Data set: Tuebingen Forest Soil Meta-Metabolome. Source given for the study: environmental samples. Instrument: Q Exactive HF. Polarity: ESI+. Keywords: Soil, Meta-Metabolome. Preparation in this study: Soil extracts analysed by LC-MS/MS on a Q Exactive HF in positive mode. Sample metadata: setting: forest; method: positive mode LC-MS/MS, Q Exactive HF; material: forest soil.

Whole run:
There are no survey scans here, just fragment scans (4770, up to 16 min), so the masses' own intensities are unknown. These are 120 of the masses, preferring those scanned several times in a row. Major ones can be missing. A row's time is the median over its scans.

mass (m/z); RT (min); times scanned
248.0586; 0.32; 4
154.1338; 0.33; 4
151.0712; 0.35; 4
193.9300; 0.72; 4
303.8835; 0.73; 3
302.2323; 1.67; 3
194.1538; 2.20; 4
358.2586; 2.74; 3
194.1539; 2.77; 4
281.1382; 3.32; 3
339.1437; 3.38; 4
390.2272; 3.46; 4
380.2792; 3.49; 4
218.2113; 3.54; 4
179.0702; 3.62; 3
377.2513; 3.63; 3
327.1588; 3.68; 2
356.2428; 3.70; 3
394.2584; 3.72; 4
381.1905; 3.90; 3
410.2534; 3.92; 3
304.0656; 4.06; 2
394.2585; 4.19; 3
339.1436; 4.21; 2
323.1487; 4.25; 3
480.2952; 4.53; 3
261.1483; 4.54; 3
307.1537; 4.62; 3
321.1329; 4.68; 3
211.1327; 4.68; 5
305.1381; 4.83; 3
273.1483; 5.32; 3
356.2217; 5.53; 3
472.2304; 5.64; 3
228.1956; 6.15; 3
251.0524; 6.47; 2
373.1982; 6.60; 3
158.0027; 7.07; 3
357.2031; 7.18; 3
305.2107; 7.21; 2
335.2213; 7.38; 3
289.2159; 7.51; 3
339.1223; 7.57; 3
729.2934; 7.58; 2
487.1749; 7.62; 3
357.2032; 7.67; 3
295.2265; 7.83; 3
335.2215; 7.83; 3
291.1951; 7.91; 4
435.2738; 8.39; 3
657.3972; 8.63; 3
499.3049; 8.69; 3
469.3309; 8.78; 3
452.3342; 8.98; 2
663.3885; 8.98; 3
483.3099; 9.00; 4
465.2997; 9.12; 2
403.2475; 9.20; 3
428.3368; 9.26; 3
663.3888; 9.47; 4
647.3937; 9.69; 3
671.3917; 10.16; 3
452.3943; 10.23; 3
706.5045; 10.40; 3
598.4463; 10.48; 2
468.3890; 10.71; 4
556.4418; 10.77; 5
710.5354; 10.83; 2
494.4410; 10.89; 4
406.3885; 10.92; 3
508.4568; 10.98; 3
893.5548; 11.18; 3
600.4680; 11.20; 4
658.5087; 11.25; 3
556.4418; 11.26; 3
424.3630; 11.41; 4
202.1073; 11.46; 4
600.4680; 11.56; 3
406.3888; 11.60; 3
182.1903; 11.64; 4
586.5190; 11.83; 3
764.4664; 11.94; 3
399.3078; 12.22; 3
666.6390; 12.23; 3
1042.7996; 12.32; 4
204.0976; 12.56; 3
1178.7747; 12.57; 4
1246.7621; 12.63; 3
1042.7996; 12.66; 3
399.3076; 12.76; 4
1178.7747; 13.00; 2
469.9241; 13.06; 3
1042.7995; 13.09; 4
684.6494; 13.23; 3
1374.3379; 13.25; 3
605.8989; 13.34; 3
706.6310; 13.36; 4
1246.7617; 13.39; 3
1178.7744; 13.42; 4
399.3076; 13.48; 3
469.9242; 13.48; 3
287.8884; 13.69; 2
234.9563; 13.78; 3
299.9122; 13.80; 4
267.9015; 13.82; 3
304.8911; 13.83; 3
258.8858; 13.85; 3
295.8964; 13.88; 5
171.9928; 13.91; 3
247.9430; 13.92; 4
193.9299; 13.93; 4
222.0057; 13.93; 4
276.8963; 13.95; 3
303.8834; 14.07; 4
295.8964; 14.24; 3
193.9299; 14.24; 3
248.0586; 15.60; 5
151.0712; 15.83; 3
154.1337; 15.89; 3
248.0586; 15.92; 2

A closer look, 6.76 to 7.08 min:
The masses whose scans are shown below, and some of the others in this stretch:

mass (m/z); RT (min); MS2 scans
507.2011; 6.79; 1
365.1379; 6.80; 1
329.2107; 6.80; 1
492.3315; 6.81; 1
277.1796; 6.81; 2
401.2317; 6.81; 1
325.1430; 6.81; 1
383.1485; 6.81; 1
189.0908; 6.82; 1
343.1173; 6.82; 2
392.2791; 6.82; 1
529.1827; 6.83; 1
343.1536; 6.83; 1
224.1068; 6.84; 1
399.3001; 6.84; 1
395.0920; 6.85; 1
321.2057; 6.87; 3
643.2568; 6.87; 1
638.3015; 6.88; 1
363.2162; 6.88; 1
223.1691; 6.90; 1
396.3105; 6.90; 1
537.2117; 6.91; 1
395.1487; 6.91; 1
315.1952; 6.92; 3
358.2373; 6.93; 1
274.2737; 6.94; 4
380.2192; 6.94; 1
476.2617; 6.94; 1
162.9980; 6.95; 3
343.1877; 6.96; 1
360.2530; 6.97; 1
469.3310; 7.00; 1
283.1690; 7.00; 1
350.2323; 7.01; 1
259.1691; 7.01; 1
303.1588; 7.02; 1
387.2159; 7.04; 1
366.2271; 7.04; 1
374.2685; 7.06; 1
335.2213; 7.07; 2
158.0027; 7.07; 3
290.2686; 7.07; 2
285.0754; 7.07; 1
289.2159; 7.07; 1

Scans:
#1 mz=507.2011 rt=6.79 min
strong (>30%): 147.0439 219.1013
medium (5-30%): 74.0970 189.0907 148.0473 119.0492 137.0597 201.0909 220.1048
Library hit: Lariciresinol p-coumarate; C29H30O8; [M+H]+; COc1cc(CC2COC(c3ccc(O)c(OC)c3)C2COC(=O)C=Cc2ccc(O)cc2)ccc1O. Belongs to Lignans, neolignans and related compounds / Furanoid lignans.
Peak assignments:
- m/z 219.1013 C13H15O3+
- m/z 201.0909 C13H13O2+
- m/z 189.0907 C12H13O2+
- m/z 147.0439 C9H7O2+ coumaroyl acylium
- m/z 137.0597 C8H9O2+
- m/z 119.0492 C8H7O+

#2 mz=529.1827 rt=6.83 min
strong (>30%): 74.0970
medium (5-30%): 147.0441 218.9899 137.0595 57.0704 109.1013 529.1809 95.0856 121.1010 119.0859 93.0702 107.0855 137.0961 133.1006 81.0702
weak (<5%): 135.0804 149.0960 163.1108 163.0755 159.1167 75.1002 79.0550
Elutes with scan 1, and the two masses fit one molecule, C29H30O8, as [M+H]+ there and [M+Na]+ here. That would make the ion C29H30NaO8+.

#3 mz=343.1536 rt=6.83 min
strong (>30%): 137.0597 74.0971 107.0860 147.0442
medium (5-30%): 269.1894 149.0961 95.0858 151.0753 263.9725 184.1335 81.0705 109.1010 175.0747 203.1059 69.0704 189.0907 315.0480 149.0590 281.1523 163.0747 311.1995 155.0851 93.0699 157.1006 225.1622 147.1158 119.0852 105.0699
Ion formula C20H23O5+; adduct and structure open. (p = 0.97).
Peak assignments:
- m/z 203.1059 C13H15O2+
- m/z 189.0907 C12H13O2+
- m/z 175.0747 C11H11O2+
- m/z 163.0747 C10H11O2+
- m/z 157.1006 C12H13+
- m/z 155.0851 C12H11+
- m/z 151.0753 C9H11O2+
- m/z 149.0590 C9H9O2+
- m/z 147.0442 C9H7O2+
- m/z 137.0597 C8H9O2+
- m/z 119.0852 C9H11+
- m/z 109.1010 C8H13+
- m/z 107.0860 C8H11+
- m/z 105.0699 C8H9+
- m/z 95.0858 C7H11+
- m/z 93.0699 C7H9+
- m/z 81.0705 C6H9+
- m/z 69.0704 C5H9+

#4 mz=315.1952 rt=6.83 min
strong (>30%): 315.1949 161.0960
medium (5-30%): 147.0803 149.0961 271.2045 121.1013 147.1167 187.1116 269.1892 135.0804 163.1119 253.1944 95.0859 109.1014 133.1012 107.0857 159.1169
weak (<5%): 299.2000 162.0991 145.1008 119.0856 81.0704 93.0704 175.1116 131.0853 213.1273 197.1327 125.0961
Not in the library, but it fragments like 9-hydroxy-1,4a-dimethyl-7-propan-2-yl-2,3,4,9,10,10a-hexahydrophenanthrene-1-carboxylic acid (CC(C)c1ccc2c(c1)C(O)CC1C(C)(C(=O)O)CCCC21C) offset by -2.0157 = -H2. So [M+H]+ of C20H26O3. The formula is firmer than the structure.
Peak assignments:
- m/z 315.1949 C20H27O3+ precursor
- m/z 269.1892 C19H25O+ (CH2O2 lost)
- m/z 253.1944 C19H25+ (CH2O3 lost)
- m/z 213.1273 C15H17O+
- m/z 197.1327 C15H17+
- m/z 187.1116 C13H15O+
- m/z 175.1116 C12H15O+
- m/z 163.1119 C11H15O+
- m/z 161.0960 C11H13O+
- m/z 147.0803 C10H11O+
- m/z 119.0856 C9H11+
- m/z 109.1014 C8H13+
- m/z 107.0857 C8H11+
- m/z 95.0859 C7H11+
- m/z 93.0704 C7H9+
- m/z 81.0704 C6H9+

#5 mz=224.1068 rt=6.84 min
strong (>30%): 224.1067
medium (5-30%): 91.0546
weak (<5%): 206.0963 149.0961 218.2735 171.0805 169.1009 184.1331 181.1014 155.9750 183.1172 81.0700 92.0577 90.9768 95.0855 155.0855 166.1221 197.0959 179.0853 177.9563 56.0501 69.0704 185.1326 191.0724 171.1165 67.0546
Likely formula C15H13NO ([M+H]+, ion C15H14NO+). (p = 0.92).
Peak assignments:
- m/z 224.1067 C15H14NO+ precursor
- m/z 206.0963 C15H12N+ (H2O lost)
- m/z 197.0959 C14H13O+ (HCN lost)
- m/z 181.1014 C14H13+ (HNCO lost)
- m/z 179.0853 C14H11+ (CH3NO lost)
- m/z 171.0805 C12H11O+ (C3H3N lost)
- m/z 169.1009 C13H13+ (C2HNO lost)
- m/z 155.0855 C12H11+ (C3H3NO lost)
- m/z 91.0546 C7H7+
- m/z 81.0700 C6H9+
- m/z 69.0704 C5H9+
- m/z 67.0546 C5H7+
- m/z 56.0501 C3H6N+

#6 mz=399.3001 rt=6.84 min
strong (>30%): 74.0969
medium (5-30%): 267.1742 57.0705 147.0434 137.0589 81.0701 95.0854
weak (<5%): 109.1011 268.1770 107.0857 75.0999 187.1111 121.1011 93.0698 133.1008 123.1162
Small ions: 95.0854 C7H11+, 81.0701 C6H9+. No formula scored well. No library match.

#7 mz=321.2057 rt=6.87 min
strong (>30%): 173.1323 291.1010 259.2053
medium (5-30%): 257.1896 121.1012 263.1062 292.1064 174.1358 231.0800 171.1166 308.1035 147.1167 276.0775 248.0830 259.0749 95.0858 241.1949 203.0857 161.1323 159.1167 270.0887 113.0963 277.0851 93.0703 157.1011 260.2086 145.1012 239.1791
Likely formula C19H28O4 ([M+H]+, ion C19H29O4+). (p = 0.84).
Peak assignments:
- m/z 259.2053 C18H27O+ (CH2O3 lost)
- m/z 257.1896 C18H25O+ (CH2O2 + H2O lost)
- m/z 241.1949 C18H25+ (CH4O4 lost)
- m/z 239.1791 C18H23+
- m/z 161.1323 C12H17+
- m/z 157.1011 C12H13+
- m/z 113.0963 C7H13O+
- m/z 95.0858 C7H11+
- m/z 93.0703 C7H9+

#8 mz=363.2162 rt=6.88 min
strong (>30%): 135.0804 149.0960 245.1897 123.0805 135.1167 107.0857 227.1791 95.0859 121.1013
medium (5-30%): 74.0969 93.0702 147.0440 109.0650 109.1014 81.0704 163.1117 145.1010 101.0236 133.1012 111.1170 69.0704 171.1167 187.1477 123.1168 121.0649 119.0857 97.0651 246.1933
Likely formula C21H30O5 ([M+H]+, ion C21H31O5+). (p = 0.98).
Ranked candidates for C21H30O5 [M+H]+:
- 0.18 CC1(COC(=O)CCC(=O)O)CCCC2(C)C3CCC(=O)C=C3CCC12
- 0.06 C=CC1CCC23CCC(=O)C2C(C(C)CC3)C(OC(=O)COC(C)=O)C1
- 0.76 something else
Peak assignments:
- m/z 245.1897 C17H25O+
- m/z 227.1791 C17H23+
- m/z 187.1477 C14H19+
- m/z 163.1117 C11H15O+
- m/z 147.0440 C9H7O2+
- m/z 135.0804 C9H11O+
- m/z 123.1168 C9H15+
- m/z 123.0805 C8H11O+
- m/z 121.0649 C8H9O+
- m/z 119.0857 C9H11+
- m/z 111.1170 C8H15+
- m/z 109.1014 C8H13+
- m/z 109.0650 C7H9O+
- m/z 107.0857 C8H11+
- m/z 101.0236 C4H5O3+
- m/z 97.0651 C6H9O+
- m/z 95.0859 C7H11+
- m/z 93.0702 C7H9+
- m/z 81.0704 C6H9+
- m/z 69.0704 C5H9+

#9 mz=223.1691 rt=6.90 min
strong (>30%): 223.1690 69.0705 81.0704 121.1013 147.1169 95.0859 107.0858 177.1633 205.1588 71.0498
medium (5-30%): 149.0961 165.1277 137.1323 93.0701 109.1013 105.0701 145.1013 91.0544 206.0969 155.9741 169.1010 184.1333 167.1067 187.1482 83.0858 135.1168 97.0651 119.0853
Ion formula C14H23O2+; adduct and structure open. (p = 1.00).
Peak assignments:
- m/z 223.1690 C14H23O2+ precursor
- m/z 205.1588 C14H21O+ (H2O lost)
- m/z 187.1482 C14H19+ (2 H2O lost)
- m/z 177.1633 C13H21+ (CH2O2 lost)
- m/z 167.1067 C10H15O2+ (C4H8 lost)
- m/z 165.1277 C11H17O+ (C3H6O lost)
- m/z 137.1323 C10H17+ (C4H6O2 lost)
- m/z 119.0853 C9H11+
- m/z 109.1013 C8H13+
- m/z 107.0858 C8H11+
- m/z 105.0701 C8H9+
- m/z 97.0651 C6H9O+
- m/z 95.0859 C7H11+
- m/z 93.0701 C7H9+
- m/z 91.0544 C7H7+
- m/z 83.0858 C6H11+
- m/z 81.0704 C6H9+
- m/z 71.0498 C4H7O+
- m/z 69.0705 C5H9+

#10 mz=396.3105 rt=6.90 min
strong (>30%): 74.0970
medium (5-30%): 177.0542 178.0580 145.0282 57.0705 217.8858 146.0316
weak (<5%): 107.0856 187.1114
Best ion formula, uncertain: C23H42NO4+. (p = 0.87).
Peak assignments:
- m/z 187.1114 C13H15O+
- m/z 177.0542 C10H9O3+
- m/z 145.0282 C9H5O2+
- m/z 107.0856 C8H11+
- m/z 74.0970 C4H12N+
- m/z 57.0705 C4H9+

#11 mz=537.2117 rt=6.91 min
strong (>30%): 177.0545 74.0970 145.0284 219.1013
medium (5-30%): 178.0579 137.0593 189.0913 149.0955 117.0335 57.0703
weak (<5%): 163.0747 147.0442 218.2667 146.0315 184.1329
Ion formula C30H33O9+; adduct and structure open. (p = 1.00).
Peak assignments:
- m/z 219.1013 C13H15O3+
- m/z 189.0913 C12H13O2+
- m/z 177.0545 C10H9O3+
- m/z 163.0747 C10H11O2+
- m/z 147.0442 C9H7O2+
- m/z 145.0284 C9H5O2+
- m/z 137.0593 C8H9O2+
- m/z 117.0335 C8H5O+
- m/z 57.0703 C4H9+

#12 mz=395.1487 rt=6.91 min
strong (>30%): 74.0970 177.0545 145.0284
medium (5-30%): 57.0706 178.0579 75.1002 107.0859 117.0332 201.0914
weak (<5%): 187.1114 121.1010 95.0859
Likely formula C23H22O6 ([M+H]+, ion C23H23O6+). (p = 0.74). Likely class: Cinnamic acids and derivatives.
Peak assignments:
- m/z 201.0914 C13H13O2+
- m/z 187.1114 C13H15O+
- m/z 177.0545 C10H9O3+
- m/z 145.0284 C9H5O2+
- m/z 117.0332 C8H5O+
- m/z 107.0859 C8H11+
- m/z 95.0859 C7H11+
- m/z 57.0706 C4H9+

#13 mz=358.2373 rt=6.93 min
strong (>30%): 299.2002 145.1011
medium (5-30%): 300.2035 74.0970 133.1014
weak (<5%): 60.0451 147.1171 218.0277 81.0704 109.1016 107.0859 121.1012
Best ion formula, uncertain: C22H32NO3+. (p = 0.88).
Peak assignments:
- m/z 299.2002 C20H27O2+ (C2H5NO lost)
- m/z 109.1016 C8H13+
- m/z 107.0859 C8H11+
- m/z 81.0704 C6H9+
- m/z 74.0970 C4H12N+
- m/z 60.0451 C2H6NO+

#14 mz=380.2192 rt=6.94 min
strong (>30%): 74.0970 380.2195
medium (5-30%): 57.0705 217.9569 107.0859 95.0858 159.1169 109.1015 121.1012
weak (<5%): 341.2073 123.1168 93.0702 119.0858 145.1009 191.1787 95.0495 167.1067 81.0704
Best ion formula, uncertain: C22H31NNaO3+. This ion alone may not settle the call. (p = 0.86).
Peak assignments:
- m/z 380.2195 C22H31NNaO3+ precursor
- m/z 191.1787 C14H23+
- m/z 167.1067 C10H15O2+
- m/z 123.1168 C9H15+
- m/z 119.0858 C9H11+
- m/z 109.1015 C8H13+
- m/z 107.0859 C8H11+
- m/z 95.0858 C7H11+
- m/z 95.0495 C6H7O+
- m/z 93.0702 C7H9+
- m/z 81.0704 C6H9+
- m/z 74.0970 C4H12N+
- m/z 57.0705 C4H9+

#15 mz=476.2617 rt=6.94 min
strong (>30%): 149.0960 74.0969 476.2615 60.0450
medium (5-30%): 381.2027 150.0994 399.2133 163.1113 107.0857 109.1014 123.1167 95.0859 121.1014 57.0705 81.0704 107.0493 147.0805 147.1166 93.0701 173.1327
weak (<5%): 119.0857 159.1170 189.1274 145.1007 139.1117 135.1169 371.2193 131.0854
Small ions: 163.1113 C11H15O+, 123.1167 C9H15+, 109.1014 C8H13+, 107.0857 C8H11+, 107.0493 C7H7O+, 95.0859 C7H11+, 93.0701 C7H9+, 81.0704 C6H9+. No formula scored well. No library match.

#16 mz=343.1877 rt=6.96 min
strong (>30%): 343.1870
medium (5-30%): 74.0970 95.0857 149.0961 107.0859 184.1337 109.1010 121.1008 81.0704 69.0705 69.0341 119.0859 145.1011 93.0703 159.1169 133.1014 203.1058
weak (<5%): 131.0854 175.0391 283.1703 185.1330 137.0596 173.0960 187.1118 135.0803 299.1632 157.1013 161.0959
Likely formula C19H28O4 ([M+Na]+, ion C19H28NaO4+). This ion alone may not settle the call. (p = 0.78).
Peak assignments:
- m/z 343.1870 C19H28NaO4+ precursor
- m/z 283.1703 C19H23O2+
- m/z 203.1058 C13H15O2+
- m/z 187.1118 C13H15O+
- m/z 185.1330 C14H17+
- m/z 175.0391 C10H7O3+
- m/z 173.0960 C12H13O+
- m/z 161.0959 C11H13O+
- m/z 157.1013 C12H13+
- m/z 137.0596 C8H9O2+
- m/z 135.0803 C9H11O+
- m/z 119.0859 C9H11+
- m/z 109.1010 C8H13+
- m/z 107.0859 C8H11+
- m/z 95.0857 C7H11+
- m/z 93.0703 C7H9+
- m/z 81.0704 C6H9+
- m/z 69.0705 C5H9+
- m/z 69.0341 C4H5O+

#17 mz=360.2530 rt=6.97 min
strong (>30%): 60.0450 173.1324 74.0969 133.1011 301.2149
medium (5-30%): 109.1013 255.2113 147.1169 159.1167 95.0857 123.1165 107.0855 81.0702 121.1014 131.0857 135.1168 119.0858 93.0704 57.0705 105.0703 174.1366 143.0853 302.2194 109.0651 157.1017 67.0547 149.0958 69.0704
Likely formula C22H33NO3 ([M+H]+, ion C22H34NO3+). (p = 0.72).
Peak assignments:
- m/z 255.2113 C19H27+
- m/z 157.1017 C12H13+
- m/z 143.0853 C11H11+
- m/z 123.1165 C9H15+
- m/z 119.0858 C9H11+
- m/z 109.1013 C8H13+
- m/z 109.0651 C7H9O+
- m/z 107.0855 C8H11+
- m/z 105.0703 C8H9+
- m/z 95.0857 C7H11+
- m/z 93.0704 C7H9+
- m/z 81.0702 C6H9+
- m/z 74.0969 C4H12N+
- m/z 69.0704 C5H9+
- m/z 67.0547 C5H7+
- m/z 60.0450 C2H6NO+
- m/z 57.0705 C4H9+

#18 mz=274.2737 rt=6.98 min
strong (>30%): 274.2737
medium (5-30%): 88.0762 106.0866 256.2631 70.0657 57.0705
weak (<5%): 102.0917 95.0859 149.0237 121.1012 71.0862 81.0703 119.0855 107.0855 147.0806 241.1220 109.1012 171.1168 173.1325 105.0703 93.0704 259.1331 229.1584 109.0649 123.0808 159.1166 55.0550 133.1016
Ion formula C16H36NO2+; adduct and structure open. (p = 1.00).
Peak assignments:
- m/z 274.2737 C16H36NO2+ precursor
- m/z 256.2631 C16H34NO+ (H2O lost)
- m/z 109.1012 C8H13+
- m/z 107.0855 C8H11+
- m/z 95.0859 C7H11+
- m/z 93.0704 C7H9+
- m/z 81.0703 C6H9+
- m/z 71.0862 C5H11+
- m/z 57.0705 C4H9+
- m/z 55.0550 C4H7+

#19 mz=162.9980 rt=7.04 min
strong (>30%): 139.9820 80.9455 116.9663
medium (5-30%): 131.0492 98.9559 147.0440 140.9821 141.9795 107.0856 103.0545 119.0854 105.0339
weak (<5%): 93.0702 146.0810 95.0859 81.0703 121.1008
Likely inorganic or metal-containing ion. (p = 0.80)

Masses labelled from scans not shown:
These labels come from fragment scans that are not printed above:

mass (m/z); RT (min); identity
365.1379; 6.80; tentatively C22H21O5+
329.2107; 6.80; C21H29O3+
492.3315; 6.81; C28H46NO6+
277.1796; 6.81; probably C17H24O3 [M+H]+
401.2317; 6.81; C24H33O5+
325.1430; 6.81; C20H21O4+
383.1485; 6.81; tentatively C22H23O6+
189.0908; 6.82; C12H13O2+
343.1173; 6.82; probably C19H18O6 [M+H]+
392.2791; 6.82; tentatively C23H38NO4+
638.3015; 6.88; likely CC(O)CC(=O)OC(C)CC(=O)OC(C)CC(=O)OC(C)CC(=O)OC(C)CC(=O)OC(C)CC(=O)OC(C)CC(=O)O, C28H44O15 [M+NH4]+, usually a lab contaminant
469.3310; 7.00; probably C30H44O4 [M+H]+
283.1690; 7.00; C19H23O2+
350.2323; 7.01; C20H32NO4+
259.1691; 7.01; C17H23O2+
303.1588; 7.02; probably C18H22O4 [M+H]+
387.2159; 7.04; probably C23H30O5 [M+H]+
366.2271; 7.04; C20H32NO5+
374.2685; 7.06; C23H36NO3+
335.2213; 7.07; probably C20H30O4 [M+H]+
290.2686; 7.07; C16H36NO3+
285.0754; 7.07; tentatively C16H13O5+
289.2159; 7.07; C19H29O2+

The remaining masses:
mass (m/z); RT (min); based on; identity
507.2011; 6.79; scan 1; putatively Lariciresinol p-coumarate, C29H30O8 [M+H]+
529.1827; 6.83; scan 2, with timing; probably [M+Na]+ of the molecule that gives 507.2011 (putatively Lariciresinol p-coumarate)
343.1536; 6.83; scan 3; C20H23O5+
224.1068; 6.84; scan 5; probably C15H13NO [M+H]+
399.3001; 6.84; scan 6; unassigned
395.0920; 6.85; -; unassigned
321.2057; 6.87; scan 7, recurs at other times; probably C19H28O4 [M+H]+ (perhaps background, or a peak's tail)
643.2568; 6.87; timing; probably [M+Na]+ of the molecule that gives 638.3015 (C28H44O15), usually a lab contaminant
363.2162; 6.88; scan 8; probably C21H30O5 [M+H]+
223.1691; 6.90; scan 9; C14H23O2+
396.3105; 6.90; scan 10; tentatively C23H42NO4+
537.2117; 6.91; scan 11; C30H33O9+
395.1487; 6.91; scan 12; probably C23H22O6 [M+H]+
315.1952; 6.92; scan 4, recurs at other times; probably C20H26O3 [M+H]+ (perhaps background, or a peak's tail)
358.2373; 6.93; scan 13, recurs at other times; tentatively C22H32NO3+ (perhaps background, or a peak's tail)
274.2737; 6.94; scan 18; C16H36NO2+
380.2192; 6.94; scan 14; tentatively C22H31NNaO3+
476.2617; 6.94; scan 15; unassigned
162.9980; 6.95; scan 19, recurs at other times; probably an inorganic or metal-containing ion (perhaps background, or a peak's tail)
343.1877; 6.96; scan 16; probably C19H28O4 [M+Na]+
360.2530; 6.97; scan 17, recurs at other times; probably C22H33NO3 [M+H]+ (perhaps background, or a peak's tail)
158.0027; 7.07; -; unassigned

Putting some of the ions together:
- At 6.79 min, 2 masses probably come from one molecule, putatively Lariciresinol p-coumarate (C29H30O8): 507.2011 [M+H]+ and 529.1827 [M+Na]+.
- At 6.88 min, 2 masses probably come from one molecule, likely CC(O)CC(=O)OC(C)CC(=O)OC(C)CC(=O)OC(C)CC(=O)OC(C)CC(=O)OC(C)CC(=O)OC(C)CC(=O)O (C28H44O15), usually a lab contaminant: 638.3015 [M+NH4]+ and 643.2568 [M+Na]+.